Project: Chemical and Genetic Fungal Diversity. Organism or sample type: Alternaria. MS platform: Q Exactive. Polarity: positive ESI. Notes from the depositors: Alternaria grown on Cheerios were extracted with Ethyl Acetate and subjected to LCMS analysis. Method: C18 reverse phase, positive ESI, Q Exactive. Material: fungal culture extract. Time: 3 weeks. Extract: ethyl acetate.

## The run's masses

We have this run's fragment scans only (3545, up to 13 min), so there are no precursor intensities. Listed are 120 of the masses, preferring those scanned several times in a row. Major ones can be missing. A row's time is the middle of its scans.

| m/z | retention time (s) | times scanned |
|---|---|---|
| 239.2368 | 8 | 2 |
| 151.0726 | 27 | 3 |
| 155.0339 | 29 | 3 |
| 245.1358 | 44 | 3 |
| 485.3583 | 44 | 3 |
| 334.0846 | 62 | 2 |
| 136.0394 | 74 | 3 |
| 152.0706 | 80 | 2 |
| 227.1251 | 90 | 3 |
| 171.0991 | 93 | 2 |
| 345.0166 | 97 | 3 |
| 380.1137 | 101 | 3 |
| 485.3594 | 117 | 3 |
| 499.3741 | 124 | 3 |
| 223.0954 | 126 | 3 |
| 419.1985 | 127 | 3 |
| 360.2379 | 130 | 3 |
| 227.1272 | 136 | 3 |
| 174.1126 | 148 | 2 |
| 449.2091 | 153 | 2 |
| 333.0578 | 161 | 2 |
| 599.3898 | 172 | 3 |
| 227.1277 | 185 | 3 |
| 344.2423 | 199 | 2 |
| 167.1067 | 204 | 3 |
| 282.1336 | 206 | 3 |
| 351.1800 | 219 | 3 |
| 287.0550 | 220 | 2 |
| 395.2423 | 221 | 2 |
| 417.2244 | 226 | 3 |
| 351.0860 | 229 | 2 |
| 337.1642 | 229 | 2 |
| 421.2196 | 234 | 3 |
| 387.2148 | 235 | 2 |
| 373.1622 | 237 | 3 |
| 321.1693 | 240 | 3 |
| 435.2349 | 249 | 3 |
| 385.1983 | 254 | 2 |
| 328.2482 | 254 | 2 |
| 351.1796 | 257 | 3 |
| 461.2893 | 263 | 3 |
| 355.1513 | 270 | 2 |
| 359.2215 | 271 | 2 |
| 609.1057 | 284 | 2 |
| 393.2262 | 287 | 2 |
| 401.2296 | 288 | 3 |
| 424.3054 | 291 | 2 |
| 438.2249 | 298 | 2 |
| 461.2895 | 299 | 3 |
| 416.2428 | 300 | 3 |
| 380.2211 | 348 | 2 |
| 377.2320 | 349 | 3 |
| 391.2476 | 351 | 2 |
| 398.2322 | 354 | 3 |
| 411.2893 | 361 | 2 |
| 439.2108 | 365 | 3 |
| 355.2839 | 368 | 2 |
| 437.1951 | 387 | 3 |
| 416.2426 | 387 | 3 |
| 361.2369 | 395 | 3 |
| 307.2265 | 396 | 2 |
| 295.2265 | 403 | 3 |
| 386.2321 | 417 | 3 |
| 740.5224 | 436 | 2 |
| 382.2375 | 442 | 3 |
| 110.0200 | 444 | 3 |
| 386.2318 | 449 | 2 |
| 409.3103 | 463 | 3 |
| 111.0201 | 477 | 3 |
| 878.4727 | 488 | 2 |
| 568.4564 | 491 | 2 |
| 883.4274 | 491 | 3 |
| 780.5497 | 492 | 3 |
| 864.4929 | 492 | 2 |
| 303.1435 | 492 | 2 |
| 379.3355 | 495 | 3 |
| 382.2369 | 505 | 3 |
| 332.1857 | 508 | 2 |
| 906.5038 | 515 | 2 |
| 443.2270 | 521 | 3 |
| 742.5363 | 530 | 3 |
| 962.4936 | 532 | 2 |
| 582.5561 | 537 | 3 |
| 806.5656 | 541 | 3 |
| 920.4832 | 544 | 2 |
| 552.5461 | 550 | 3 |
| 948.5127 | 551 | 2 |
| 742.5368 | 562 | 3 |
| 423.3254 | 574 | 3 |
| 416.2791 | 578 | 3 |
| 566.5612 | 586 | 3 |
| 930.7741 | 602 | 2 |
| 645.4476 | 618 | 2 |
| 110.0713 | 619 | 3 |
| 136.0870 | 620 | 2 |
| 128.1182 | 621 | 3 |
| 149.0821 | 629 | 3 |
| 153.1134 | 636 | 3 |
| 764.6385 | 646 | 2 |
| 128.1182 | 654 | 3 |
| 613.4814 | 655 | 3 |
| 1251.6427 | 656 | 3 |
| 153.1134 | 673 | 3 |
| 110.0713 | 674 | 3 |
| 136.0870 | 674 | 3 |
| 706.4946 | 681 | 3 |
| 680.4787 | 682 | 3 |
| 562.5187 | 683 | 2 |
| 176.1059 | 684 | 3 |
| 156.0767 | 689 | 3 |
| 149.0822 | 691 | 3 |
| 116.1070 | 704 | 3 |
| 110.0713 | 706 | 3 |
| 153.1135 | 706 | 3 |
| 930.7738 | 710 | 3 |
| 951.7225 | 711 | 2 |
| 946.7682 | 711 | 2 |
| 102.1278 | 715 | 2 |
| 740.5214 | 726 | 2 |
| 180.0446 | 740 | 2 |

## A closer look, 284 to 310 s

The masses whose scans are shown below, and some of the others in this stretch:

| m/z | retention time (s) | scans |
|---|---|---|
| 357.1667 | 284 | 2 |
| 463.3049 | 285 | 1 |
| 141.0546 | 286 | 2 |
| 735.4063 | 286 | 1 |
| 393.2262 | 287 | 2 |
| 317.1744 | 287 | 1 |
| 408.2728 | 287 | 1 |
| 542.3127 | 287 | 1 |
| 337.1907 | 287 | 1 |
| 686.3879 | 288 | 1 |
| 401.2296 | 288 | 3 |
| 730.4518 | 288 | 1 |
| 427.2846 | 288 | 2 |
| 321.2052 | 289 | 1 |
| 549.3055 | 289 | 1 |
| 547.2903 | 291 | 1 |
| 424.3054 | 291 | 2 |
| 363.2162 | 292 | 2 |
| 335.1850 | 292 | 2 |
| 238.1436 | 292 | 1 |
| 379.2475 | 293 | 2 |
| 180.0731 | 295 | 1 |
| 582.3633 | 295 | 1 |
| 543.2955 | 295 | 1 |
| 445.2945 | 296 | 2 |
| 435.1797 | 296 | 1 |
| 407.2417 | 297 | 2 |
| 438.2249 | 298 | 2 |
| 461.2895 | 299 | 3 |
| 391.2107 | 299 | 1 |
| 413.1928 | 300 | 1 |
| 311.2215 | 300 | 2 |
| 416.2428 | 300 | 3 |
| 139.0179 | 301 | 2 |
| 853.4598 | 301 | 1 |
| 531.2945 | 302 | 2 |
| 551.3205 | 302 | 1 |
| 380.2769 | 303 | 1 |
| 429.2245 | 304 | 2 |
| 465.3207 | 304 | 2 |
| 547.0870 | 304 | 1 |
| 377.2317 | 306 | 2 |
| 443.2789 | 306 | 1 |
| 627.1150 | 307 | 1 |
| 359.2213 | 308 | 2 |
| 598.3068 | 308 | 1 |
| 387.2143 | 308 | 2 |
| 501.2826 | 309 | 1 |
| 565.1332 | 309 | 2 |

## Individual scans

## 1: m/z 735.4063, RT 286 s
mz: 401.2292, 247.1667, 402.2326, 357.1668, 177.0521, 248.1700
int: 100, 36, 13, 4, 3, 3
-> Ion C41H60NaO10+, likely [M+Na]+ of C41H60O10; structure open. This ion alone may not settle the call. Estimated probability 0.71.
Peak formulas, by exact mass: 247.1667 C14H24NaO2+; 401.2292 C22H34NaO5+

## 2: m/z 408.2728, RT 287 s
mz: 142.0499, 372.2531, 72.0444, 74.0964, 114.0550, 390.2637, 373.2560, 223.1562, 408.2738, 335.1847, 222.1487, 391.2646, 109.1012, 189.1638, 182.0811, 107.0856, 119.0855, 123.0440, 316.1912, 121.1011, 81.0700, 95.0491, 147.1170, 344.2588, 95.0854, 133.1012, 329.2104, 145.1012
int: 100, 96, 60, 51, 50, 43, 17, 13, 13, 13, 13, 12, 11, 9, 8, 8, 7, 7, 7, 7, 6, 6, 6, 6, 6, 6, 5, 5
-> Ion C23H38NO5+, likely [M+H]+ of C23H37NO5; structure open. Estimated probability 0.87.
Peak formulas, by exact mass: 72.0444 C3H6NO+; 74.0964 C4H12N+; 81.0700 C6H9+; 95.0491 C6H7O+; 95.0854 C7H11+; 107.0856 C8H11+; 109.1012 C8H13+; 114.0550 C5H8NO2+; 119.0855 C9H11+; 123.0440 C7H7O2+; 133.1012 C10H13+; 142.0499 C6H8NO3+; 145.1012 C11H13+; 147.1170 C11H15+; 182.0811 C9H12NO3+; 189.1638 C14H21+; 222.1487 C13H20NO2+; 223.1562 C13H21NO2+•; 329.2104 C21H29O3+; 335.1847 C19H27O5+ (C4H11N lost); 344.2588 C22H34NO2+ (CH2O2 + H2O lost); 372.2531 C23H34NO3+ (2 H2O lost); 390.2637 C23H36NO4+ (H2O lost); 408.2738 precursor

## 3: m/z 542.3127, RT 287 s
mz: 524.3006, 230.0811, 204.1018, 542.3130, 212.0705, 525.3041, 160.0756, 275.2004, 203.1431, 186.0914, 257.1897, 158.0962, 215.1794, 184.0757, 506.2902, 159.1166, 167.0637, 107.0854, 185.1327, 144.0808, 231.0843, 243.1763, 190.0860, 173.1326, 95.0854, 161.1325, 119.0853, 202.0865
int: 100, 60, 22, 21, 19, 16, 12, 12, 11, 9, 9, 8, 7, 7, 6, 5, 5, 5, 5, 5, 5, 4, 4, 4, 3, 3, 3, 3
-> [M+H]+ of C31H43NO7; probably Milbemycin oxime, CC1=CCC2CC(CC3(CCC(C)C(C)O3)O2)OC(=O)C2C=C(C)C(=NO)C3OCC(=CC=CC(C)C1)C23O or a near isomer. Estimated probability 0.78.
Peak formulas, by exact mass: 107.0854 C8H11+; 144.0808 C10H10N+; 158.0962 C11H12N+; 159.1166 C12H15+; 160.0756 C10H10NO+; 184.0757 C12H10NO+; 185.1327 C14H17+; 186.0914 C12H12NO+; 190.0860 C11H12NO2+; 203.1431 C14H19O+; 204.1018 C12H14NO2+; 212.0705 C13H10NO2+; 215.1794 C16H23+; 230.0811 C13H12NO3+; 257.1897 C18H25O+; 275.2004 C18H27O2+; 506.2902 C31H40NO5+ (2 H2O lost); 524.3006 C31H42NO6+ (H2O lost); 542.3130 precursor
Chance of each structure for C31H43NO7 [M+H]+: Milbemycin oxime, CC1=CCC2CC(CC3(CCC(C)C(C)O3)O2)OC(=O)C2C=C(C)C(=NO)C3OCC(=CC=CC(C)C1)C23O, p=0.48; C=CCCC1C(=O)C(C)(C)C(O)CC(=O)OC(c2ccc3oc(CO)nc3c2)CC=C(C)CCCC(C)C1O, p=0.04; CCC1OC2(CCC1C)CC1CC(CC=CCC(C)C=CC=C3COC4C(=NO)C(C)=CC(C(=O)O1)C34O)O2, p=0.03; none of these, p=0.45

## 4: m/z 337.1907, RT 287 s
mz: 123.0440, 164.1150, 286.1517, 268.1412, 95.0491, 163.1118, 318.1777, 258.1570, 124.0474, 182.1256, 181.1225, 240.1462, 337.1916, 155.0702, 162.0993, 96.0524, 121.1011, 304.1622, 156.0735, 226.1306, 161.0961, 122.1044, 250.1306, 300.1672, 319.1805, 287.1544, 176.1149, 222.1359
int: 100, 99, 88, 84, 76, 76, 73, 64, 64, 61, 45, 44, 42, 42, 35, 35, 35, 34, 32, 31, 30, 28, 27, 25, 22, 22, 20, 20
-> Small ions: 163.1118 C11H15O+, 123.0440 C7H7O2+, 95.0491 C6H7O+. No confident formula. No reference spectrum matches.

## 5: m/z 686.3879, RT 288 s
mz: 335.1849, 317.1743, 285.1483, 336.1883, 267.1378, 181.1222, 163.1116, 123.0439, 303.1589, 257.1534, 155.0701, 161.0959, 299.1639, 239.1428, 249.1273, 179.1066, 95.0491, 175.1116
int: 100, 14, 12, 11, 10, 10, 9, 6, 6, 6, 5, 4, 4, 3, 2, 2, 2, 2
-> Ion C38H56NO10+, likely [2M+NH4]+ of C19H26O5; structure open. This ion alone may not settle the call. Estimated probability 0.75.
Peak formulas, by exact mass: 123.0439 C7H7O2+; 155.0701 C8H11O3+; 163.1116 C11H15O+; 181.1222 C11H17O2+; 257.1534 C17H21O2+; 267.1378 C18H19O2+; 285.1483 C18H21O3+; 303.1589 C18H23O4+; 317.1743 C19H25O4+; 335.1849 C19H27O5+

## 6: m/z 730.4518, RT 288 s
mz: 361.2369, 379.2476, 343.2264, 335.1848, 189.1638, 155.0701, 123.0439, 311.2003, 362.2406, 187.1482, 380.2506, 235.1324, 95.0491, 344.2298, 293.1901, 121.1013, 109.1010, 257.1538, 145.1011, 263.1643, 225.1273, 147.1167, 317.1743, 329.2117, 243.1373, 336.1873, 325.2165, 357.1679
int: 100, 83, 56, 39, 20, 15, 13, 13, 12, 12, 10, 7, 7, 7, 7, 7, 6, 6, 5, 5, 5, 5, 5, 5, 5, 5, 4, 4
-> Comes out with scan 1, and the two masses fit one molecule, C41H60O10, as [M+Na]+ there and [M+NH4]+ here. That would make the ion C41H64NO10+.
Peak formulas, by exact mass: 95.0491 C6H7O+; 109.1010 C8H13+; 123.0439 C7H7O2+; 145.1011 C11H13+; 147.1167 C11H15+; 155.0701 C8H11O3+; 187.1482 C14H19+; 189.1638 C14H21+; 225.1273 C16H17O+; 235.1324 C14H19O3+; 243.1373 C16H19O2+; 257.1538 C17H21O2+; 263.1643 C16H23O3+; 293.1901 C21H25O+; 311.2003 C21H27O2+; 317.1743 C19H25O4+; 325.2165 C22H29O2+; 329.2117 C21H29O3+; 335.1848 C19H27O5+; 343.2264 C22H31O3+; 361.2369 C22H33O4+; 379.2476 C22H35O5+

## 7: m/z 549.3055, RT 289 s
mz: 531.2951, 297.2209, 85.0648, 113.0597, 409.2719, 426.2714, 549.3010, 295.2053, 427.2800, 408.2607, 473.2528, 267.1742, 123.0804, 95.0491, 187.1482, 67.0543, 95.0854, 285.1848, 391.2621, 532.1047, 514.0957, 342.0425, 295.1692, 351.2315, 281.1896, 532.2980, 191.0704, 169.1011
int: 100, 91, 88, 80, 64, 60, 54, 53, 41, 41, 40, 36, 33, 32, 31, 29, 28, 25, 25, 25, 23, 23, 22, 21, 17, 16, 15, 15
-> Precursor loses H2O to 531.2951. Small ions: 169.1011 C13H13+, 123.0804 C8H11O+, 113.0597 C6H9O2+, 95.0854 C7H11+, 95.0491 C6H7O+, 85.0648 C5H9O+, 67.0543 C5H7+. No confident formula. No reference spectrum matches.

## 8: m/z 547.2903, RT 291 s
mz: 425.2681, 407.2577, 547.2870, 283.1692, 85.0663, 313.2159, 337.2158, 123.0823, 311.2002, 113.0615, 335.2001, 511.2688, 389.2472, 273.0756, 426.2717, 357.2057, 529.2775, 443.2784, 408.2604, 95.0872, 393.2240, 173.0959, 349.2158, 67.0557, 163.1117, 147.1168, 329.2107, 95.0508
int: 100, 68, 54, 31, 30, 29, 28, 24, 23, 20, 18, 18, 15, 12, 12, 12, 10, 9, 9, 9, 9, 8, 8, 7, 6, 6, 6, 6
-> Ion formula probably C30H43O9+. Estimated probability 0.59.
Peak formulas, by exact mass: 147.1168 C11H15+; 163.1117 C11H15O+; 173.0959 C12H13O+; 273.0756 C15H13O5+; 283.1692 C19H23O2+; 311.2002 C21H27O2+; 313.2159 C21H29O2+; 329.2107 C21H29O3+; 335.2001 C23H27O2+; 337.2158 C23H29O2+; 349.2158 C24H29O2+; 357.2057 C22H29O4+; 389.2472 C27H33O2+; 407.2577 C27H35O3+; 425.2681 C27H37O4+; 443.2784 C27H39O5+; 511.2688 C30H39O7+ (2 H2O lost); 547.2870 precursor

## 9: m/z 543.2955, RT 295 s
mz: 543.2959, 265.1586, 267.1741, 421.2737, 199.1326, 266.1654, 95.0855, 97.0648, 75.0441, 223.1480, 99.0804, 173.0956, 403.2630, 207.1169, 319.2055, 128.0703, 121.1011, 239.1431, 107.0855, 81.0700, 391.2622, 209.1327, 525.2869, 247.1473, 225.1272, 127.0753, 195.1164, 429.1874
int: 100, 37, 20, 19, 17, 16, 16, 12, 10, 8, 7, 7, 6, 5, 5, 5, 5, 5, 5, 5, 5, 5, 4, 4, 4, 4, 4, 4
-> Small ions: 173.0956 C12H13O+, 128.0703 C6H10NO2+, 127.0753 C7H11O2+, 107.0855 C8H11+, 99.0804 C6H11O+, 97.0648 C6H9O+, 95.0855 C7H11+, 81.0700 C6H9+, 75.0441 C3H7O2+. No confident formula. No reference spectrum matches.

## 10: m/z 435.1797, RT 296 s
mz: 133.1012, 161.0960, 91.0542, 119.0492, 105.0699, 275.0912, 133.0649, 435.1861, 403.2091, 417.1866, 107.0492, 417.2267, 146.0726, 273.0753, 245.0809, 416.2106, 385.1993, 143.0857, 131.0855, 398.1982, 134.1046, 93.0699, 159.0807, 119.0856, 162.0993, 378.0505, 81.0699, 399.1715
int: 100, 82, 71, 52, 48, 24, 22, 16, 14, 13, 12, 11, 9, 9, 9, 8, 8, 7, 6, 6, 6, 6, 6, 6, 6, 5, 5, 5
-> Ion formula probably C26H27O6+. Estimated probability 0.61.
Peak formulas, by exact mass: 81.0699 C6H9+; 91.0542 C7H7+; 93.0699 C7H9+; 105.0699 C8H9+; 107.0492 C7H7O+; 119.0492 C8H7O+; 119.0856 C9H11+; 131.0855 C10H11+; 133.0649 C9H9O+; 133.1012 C10H13+; 143.0857 C11H11+; 159.0807 C11H11O+; 161.0960 C11H13O+; 245.0809 C14H13O4+; 273.0753 C15H13O5+; 275.0912 C15H15O5+

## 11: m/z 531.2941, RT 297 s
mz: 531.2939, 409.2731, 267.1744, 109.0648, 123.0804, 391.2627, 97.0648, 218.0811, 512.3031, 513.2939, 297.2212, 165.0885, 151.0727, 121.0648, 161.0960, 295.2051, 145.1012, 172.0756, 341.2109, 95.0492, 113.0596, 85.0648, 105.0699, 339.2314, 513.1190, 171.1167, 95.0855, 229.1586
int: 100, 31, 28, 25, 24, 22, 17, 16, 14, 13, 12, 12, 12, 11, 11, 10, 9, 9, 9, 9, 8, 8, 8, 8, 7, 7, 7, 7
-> Ion formula probably C30H43O8+. Estimated probability 0.63.
Peak formulas, by exact mass: 85.0648 C5H9O+; 95.0492 C6H7O+; 95.0855 C7H11+; 97.0648 C6H9O+; 105.0699 C8H9+; 109.0648 C7H9O+; 113.0596 C6H9O2+; 121.0648 C8H9O+; 123.0804 C8H11O+; 145.1012 C11H13+; 161.0960 C11H13O+; 171.1167 C13H15+; 229.1586 C16H21O+; 267.1744 C19H23O+; 295.2051 C21H27O+; 297.2212 C21H29O+; 339.2314 C23H31O2+; 341.2109 C22H29O3+; 391.2627 C27H35O2+; 409.2731 C27H37O3+; 531.2939 precursor

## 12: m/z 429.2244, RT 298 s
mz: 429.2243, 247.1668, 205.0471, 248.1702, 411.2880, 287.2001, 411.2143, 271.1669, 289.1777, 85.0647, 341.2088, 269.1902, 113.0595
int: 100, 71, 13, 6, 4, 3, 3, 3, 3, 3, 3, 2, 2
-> Ion C23H34NaO6+, likely [M+Na]+ of C23H34O6; structure open. Estimated probability 0.71.
Peak formulas, by exact mass: 205.0471 C9H10NaO4+; 247.1668 C14H24NaO2+; 287.2001 C19H27O2+; 429.2243 precursor

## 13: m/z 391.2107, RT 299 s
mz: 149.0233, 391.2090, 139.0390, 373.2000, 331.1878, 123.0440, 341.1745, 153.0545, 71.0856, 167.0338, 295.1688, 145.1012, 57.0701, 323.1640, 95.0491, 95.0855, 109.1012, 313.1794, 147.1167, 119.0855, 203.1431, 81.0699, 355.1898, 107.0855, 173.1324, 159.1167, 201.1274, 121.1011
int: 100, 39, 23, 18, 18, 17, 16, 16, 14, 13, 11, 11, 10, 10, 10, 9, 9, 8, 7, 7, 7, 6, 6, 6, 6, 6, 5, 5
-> Ion formula C22H31O6+; adduct and structure open. A better scan would help confirm this. Estimated probability 0.97.
Peak formulas, by exact mass: 57.0701 C4H9+; 71.0856 C5H11+; 81.0699 C6H9+; 95.0491 C6H7O+; 95.0855 C7H11+; 107.0855 C8H11+; 109.1012 C8H13+; 119.0855 C9H11+; 123.0440 C7H7O2+; 139.0390 C7H7O3+; 145.1012 C11H13+; 147.1167 C11H15+; 149.0233 C8H5O3+; 153.0545 C8H9O3+; 159.1167 C12H15+; 167.0338 C8H7O4+; 173.1324 C13H17+; 201.1274 C14H17O+; 203.1431 C14H19O+; 295.1688 C20H23O2+; 313.1794 C20H25O3+ (C2H6O3 lost); 323.1640 C21H23O3+; 341.1745 C21H25O4+; 355.1898 C22H27O4+ (2 H2O lost); 373.2000 C22H29O5+ (H2O lost); 391.2090 precursor

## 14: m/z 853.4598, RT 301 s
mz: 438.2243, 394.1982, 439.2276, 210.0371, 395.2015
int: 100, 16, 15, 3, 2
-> Ion formula probably C48H66N2NaO10+. This ion alone may not settle the call. Estimated probability 0.83.
Peak formulas, by exact mass: 394.1982 C22H29NNaO4+; 438.2243 C24H33NNaO5+

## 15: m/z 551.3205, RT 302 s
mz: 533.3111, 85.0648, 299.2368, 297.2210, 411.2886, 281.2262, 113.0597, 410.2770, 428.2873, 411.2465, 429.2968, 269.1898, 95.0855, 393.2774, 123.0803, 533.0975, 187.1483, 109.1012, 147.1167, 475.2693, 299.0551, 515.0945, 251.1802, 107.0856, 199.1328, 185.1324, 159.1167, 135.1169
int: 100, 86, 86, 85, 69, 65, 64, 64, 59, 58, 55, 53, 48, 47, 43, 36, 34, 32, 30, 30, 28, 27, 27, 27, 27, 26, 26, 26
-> Precursor loses H2O to 533.3111. Small ions: 159.1167 C12H15+, 147.1167 C11H15+, 135.1169 C10H15+, 123.0803 C8H11O+, 113.0597 C6H9O2+, 109.1012 C8H13+, 107.0856 C8H11+, 95.0855 C7H11+, 85.0648 C5H9O+. No confident formula. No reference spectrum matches.

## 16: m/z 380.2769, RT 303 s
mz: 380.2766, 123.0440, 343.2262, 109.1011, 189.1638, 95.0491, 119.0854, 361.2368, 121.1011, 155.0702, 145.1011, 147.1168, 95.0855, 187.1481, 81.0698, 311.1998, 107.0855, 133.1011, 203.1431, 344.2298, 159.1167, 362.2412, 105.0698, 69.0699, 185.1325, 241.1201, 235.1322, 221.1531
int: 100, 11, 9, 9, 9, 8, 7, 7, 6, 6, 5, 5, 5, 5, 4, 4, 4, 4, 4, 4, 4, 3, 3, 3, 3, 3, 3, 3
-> Ion formula probably C20H39NNaO4+. This ion alone may not settle the call. Estimated probability 0.59.
Peak formulas, by exact mass: 69.0699 C5H9+; 81.0698 C6H9+; 95.0491 C6H7O+; 95.0855 C7H11+; 105.0698 C8H9+; 107.0855 C8H11+; 109.1011 C8H13+; 119.0854 C9H11+; 123.0440 C7H7O2+; 133.1011 C10H13+; 145.1011 C11H13+; 147.1168 C11H15+; 155.0702 C8H11O3+; 159.1167 C12H15+; 185.1325 C14H17+; 187.1481 C14H19+; 189.1638 C14H21+; 203.1431 C14H19O+; 380.2766 precursor

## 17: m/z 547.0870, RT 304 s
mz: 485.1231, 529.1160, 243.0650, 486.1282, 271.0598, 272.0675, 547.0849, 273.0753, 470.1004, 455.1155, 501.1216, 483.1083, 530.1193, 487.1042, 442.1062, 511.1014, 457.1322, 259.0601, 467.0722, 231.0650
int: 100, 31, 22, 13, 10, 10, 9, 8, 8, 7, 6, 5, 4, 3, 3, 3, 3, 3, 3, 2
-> Ion formula C28H19O12+; adduct and structure open. A better scan would help confirm this. Some main peaks are unassigned, so the spectrum may be mixed.

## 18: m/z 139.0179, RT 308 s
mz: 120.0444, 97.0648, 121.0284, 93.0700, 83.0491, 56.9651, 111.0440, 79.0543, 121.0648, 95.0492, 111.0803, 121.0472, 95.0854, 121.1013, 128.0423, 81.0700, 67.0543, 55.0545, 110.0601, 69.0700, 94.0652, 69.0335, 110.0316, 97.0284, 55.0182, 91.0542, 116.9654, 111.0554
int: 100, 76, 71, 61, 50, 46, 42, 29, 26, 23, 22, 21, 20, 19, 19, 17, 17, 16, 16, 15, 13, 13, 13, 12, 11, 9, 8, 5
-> Reads as calcium adduct ion (CaC4H7N2O+). A better scan would help confirm this. Estimated probability 0.77.

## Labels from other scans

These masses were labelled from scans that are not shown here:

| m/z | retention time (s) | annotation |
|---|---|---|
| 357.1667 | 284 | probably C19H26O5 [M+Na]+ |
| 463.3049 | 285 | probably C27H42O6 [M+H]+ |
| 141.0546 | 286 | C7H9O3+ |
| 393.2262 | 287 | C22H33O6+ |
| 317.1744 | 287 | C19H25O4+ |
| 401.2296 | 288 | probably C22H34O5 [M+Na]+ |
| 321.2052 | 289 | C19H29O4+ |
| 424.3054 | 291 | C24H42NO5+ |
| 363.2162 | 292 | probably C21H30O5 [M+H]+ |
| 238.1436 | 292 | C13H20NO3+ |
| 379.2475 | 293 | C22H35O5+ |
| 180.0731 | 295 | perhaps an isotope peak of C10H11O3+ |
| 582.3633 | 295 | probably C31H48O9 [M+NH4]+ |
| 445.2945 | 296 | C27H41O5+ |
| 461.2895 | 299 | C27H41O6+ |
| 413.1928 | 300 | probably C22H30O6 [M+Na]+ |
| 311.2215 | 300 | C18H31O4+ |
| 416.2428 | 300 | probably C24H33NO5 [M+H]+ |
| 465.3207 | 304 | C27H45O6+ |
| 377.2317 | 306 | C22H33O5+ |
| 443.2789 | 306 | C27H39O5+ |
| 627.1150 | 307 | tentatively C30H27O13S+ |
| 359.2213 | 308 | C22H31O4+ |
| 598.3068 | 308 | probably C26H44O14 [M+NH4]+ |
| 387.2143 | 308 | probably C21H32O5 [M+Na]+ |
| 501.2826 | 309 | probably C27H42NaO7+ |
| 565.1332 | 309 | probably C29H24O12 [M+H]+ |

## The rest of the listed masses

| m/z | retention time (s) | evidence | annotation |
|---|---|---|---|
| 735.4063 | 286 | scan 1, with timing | probably [M+Na]+ of the molecule that gives 730.4518 (C41H60O10) |
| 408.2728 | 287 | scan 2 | probably C23H37NO5 [M+H]+ |
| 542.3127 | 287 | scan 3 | likely Milbemycin oxime or an isomer, C31H43NO7 [M+H]+ |
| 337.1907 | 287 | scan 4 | unknown |
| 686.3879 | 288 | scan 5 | probably C19H26O5 [2M+NH4]+ |
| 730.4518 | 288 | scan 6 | probably C41H60O10 [M+NH4]+ |
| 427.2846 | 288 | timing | probably [M+H-2H2O]+ of the molecule that gives 463.3049 (C27H42O6) |
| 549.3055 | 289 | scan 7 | unknown |
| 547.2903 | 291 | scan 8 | tentatively C30H43O9+ |
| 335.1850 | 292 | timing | probably [M+H]+ of the molecule that gives 686.3879 (C19H26O5) |
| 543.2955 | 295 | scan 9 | unknown |
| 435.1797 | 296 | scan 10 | tentatively C26H27O6+ |
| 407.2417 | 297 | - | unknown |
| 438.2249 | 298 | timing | probably [M+Na]+ of the molecule that gives 416.2428 (C24H33NO5) |
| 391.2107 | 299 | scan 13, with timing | probably [M+H]+ of the molecule that gives 413.1928 (C22H30O6) |
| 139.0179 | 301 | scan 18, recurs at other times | probably a calcium adduct ion (perhaps background, or a peak's tail) |
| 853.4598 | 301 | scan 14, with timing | probably [2M+Na]+ of the molecule that gives 416.2428 (C24H33NO5) |
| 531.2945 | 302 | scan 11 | tentatively C30H43O8+ |
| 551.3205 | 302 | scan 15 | unknown |
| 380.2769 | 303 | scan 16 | tentatively C20H39NNaO4+ |
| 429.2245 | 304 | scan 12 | probably C23H34O6 [M+Na]+ |
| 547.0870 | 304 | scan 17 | probably C28H19O12+ (the spectrum may be mixed) |

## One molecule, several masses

- At 285 s, 2 masses probably come from one molecule, C27H42O6: 463.3049 [M+H]+ and 427.2846 [M+H-2H2O]+.
- At 288 s, 2 masses probably come from one molecule, C19H26O5: 686.3879 [2M+NH4]+ and 335.1850 [M+H]+.
- At 288 s, 2 masses probably come from one molecule, C41H60O10: 730.4518 [M+NH4]+ and 735.4063 [M+Na]+.
- At 300 s, 2 masses probably come from one molecule, C22H30O6: 413.1928 [M+Na]+ and 391.2107 [M+H]+.
- At 300 s, 3 masses probably come from one molecule, C24H33NO5: 416.2428 [M+H]+, 438.2249 [M+Na]+ and 853.4598 [2M+Na]+.